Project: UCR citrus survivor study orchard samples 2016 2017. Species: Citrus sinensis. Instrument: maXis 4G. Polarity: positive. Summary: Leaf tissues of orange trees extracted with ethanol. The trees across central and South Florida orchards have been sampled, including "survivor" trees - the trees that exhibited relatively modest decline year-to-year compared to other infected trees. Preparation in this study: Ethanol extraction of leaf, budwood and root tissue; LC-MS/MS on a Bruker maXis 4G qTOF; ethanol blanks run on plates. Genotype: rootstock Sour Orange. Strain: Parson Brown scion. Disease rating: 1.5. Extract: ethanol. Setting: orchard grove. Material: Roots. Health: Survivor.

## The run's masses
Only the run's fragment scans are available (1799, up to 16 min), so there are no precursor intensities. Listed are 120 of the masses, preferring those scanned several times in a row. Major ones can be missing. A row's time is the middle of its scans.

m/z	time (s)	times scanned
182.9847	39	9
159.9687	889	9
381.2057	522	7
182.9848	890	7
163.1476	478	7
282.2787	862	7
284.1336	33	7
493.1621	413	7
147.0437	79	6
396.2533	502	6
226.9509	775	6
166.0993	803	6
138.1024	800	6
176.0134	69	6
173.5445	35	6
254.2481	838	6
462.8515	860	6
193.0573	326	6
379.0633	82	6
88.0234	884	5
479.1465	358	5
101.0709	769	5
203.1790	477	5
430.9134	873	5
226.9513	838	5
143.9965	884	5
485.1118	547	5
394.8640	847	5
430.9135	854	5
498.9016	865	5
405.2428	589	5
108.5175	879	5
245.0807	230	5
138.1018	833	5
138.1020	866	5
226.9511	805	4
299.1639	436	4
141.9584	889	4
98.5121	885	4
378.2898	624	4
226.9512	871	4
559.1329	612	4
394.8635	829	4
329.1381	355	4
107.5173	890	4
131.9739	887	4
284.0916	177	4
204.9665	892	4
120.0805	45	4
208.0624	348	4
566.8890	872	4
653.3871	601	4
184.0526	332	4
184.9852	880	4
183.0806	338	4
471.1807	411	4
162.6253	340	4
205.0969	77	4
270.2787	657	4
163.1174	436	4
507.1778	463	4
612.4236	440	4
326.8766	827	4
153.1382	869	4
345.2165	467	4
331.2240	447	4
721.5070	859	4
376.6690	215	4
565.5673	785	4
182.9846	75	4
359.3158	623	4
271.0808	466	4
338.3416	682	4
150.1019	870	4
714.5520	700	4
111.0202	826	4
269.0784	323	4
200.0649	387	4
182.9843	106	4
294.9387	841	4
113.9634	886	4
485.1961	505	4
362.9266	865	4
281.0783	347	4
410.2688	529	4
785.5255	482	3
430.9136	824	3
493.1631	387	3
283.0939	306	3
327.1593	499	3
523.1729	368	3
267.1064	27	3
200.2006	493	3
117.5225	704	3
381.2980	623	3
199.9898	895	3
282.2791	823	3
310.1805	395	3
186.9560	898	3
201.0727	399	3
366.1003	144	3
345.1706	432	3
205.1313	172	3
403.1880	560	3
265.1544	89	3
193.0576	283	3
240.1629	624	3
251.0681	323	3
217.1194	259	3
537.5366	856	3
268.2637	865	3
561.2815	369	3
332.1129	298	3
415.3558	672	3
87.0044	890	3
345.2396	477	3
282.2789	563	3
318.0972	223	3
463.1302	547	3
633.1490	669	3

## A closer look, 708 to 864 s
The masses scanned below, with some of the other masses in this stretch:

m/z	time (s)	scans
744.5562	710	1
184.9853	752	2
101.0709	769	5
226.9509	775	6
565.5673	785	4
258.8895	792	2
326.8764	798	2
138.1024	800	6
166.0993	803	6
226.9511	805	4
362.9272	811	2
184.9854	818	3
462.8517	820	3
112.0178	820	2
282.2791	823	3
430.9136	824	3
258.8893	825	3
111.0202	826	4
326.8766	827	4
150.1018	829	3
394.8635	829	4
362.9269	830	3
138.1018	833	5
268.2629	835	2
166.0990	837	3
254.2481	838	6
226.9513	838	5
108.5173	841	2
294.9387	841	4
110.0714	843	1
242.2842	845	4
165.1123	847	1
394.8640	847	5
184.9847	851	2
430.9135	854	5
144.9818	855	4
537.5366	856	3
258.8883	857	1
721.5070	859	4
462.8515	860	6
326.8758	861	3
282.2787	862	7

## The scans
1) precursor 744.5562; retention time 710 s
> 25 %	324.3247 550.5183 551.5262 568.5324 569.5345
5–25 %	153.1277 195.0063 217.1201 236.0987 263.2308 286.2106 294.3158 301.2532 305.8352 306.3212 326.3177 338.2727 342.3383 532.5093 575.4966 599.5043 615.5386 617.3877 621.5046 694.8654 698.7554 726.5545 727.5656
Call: Likely formula C41H77NO10 ([M+H]+, ion C41H78NO10+). This scan alone may not settle the call. Confidence 0.79.
Fragment ions: 153.1277 C10H17O+; 294.3158 C20H40N+; 301.2532 C21H33O+; 324.3247 C21H42NO+; 342.3383 C21H44NO2+; 532.5093 C35H66NO2+; 550.5183 C35H68NO3+ loss of C6H10O7; 568.5324 C35H70NO4+ loss of C6H8O6; 599.5043 C39H67O4+; 615.5386 C40H71O4+; 621.5046 C38H69O6+ loss of C3H9NO4; 726.5545 C41H76NO9+ loss of H2O

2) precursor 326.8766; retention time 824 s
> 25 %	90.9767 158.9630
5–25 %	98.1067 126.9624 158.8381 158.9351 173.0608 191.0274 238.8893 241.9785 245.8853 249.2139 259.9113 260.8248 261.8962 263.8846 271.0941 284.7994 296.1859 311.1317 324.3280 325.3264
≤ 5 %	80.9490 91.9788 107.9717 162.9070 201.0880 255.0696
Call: Likely inorganic or metal-containing ion. This scan alone may not settle the call. Confidence 0.78.

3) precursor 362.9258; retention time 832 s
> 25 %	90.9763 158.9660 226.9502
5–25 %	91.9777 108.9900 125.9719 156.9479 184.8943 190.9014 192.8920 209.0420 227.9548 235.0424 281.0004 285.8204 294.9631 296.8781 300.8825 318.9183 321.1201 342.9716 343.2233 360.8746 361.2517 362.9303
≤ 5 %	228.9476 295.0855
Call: Likely salt cluster ion. This scan alone may not settle the call. Confidence 0.78.

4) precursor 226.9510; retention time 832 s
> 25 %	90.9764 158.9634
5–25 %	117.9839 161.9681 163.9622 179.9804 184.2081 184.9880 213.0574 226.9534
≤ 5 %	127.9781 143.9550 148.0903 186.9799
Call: Likely salt cluster ion. Confidence 0.80.

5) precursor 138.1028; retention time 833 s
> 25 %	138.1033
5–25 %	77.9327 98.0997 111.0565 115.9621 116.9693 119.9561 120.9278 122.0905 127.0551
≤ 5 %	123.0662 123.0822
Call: Ion formula probably C7H12N3+. This scan alone may not settle the call.

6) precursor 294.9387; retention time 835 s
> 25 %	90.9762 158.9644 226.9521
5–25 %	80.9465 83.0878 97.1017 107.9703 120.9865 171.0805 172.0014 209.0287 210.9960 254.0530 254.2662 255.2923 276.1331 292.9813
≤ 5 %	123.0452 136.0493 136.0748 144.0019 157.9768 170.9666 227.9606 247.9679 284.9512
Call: Likely salt cluster ion. Confidence 0.97.

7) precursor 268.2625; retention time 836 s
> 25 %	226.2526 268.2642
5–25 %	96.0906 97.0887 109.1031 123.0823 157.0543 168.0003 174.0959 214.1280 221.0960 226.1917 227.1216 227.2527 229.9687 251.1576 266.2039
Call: Composition C17H34NO+; not identified further. This scan alone may not settle the call.

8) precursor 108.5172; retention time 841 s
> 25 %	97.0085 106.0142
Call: Likely inorganic or metal-containing ion. This scan alone may not settle the call. Confidence 0.78.

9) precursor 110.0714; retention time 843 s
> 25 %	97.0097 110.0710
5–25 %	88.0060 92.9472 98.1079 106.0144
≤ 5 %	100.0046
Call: Likely formula C5H7N3 ([M+H]+, ion C5H8N3+).

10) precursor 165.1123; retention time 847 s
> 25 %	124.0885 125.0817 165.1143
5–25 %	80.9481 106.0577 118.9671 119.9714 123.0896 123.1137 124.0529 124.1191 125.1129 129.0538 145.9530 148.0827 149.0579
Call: Ion formula probably C8H13N4+. This scan alone may not settle the call.

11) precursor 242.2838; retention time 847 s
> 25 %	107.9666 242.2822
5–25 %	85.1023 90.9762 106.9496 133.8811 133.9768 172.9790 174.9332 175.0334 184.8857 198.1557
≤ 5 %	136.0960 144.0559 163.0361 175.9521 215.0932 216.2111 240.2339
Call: Ion formula probably C16H36N+.

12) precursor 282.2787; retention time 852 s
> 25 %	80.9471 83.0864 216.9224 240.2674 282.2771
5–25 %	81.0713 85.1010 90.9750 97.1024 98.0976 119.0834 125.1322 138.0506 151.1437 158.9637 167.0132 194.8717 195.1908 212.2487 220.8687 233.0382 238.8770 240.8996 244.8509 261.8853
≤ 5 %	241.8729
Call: Likely formula C18H35NO ([M+H]+, ion C18H36NO+).

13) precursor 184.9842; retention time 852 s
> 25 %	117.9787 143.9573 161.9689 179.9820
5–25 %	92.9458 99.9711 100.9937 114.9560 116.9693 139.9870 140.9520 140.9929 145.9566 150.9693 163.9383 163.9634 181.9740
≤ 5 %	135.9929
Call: Likely inorganic or metal-containing ion. Confidence 0.80.

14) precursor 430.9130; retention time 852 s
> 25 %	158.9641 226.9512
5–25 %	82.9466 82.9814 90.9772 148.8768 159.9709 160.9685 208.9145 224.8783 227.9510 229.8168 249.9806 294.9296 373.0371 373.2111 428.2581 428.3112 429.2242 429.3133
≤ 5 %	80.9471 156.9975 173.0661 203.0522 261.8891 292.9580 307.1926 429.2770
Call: Likely salt cluster ion. This scan alone may not settle the call. Confidence 0.77.

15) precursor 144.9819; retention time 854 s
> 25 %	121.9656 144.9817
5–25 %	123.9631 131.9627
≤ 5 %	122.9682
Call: Likely inorganic or metal-containing ion. Confidence 0.80.

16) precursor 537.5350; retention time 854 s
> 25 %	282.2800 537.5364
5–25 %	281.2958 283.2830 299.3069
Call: Tentatively N-[2-(hexadecanoylamino)ethyl]hexadecanamide, CCCCCCCCCCCCCCCC(=O)NCCNC(=O)CCCCCCCCCCCCCCC or a related isomer (C34H68N2O2, [M+H]+). Confidence 0.68. Class: Fatty Acyls.
Fragment ions: 281.2958 C18H37N2+; 282.2800 C18H36NO+; 299.3069 C18H39N2O+; 537.5364 C34H69N2O2+ precursor

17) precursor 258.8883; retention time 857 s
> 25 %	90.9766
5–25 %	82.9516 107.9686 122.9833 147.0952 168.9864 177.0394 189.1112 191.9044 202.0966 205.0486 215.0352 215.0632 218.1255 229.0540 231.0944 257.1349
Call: Likely salt cluster ion: CH5O4Cl2Na3K+. This scan alone may not settle the call. Confidence 0.94.

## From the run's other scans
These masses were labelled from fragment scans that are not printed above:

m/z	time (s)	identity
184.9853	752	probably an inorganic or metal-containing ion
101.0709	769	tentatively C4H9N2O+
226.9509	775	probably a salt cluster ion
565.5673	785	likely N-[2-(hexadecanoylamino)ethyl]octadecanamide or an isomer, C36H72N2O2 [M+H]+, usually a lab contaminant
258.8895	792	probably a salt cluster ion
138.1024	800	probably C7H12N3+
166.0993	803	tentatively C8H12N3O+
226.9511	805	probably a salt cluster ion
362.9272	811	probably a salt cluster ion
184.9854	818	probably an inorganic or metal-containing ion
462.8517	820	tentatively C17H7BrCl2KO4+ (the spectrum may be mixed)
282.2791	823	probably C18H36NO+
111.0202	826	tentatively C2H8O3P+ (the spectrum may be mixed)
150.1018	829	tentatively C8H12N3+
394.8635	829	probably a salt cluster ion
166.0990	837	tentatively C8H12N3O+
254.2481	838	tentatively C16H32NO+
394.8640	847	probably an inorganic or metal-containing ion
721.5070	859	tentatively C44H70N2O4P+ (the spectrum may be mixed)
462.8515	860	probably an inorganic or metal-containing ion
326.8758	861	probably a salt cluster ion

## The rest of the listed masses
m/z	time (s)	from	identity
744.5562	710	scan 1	probably C41H77NO10 [M+H]+
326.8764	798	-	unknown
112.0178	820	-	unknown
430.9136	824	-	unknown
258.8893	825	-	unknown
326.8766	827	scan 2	probably an inorganic or metal-containing ion
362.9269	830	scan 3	probably a salt cluster ion
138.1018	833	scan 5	tentatively C7H12N3+
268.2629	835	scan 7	probably C17H34NO+
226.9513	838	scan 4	probably a salt cluster ion
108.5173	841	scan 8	probably an inorganic or metal-containing ion
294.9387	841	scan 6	probably a salt cluster ion
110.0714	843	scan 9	probably C5H7N3 [M+H]+
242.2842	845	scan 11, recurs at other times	tentatively C16H36N+ (perhaps background, or a peak's tail)
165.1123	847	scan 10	tentatively C8H13N4+
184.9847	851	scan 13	probably an inorganic or metal-containing ion
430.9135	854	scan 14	probably a salt cluster ion
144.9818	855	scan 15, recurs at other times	probably an inorganic or metal-containing ion (perhaps background, or a peak's tail)
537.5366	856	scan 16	tentatively N-[2-(hexadecanoylamino)ethyl]hexadecanamide or an isomer, C34H68N2O2 [M+H]+, usually a lab contaminant
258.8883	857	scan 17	probably a salt cluster ion
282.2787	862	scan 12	probably C18H35NO [M+H]+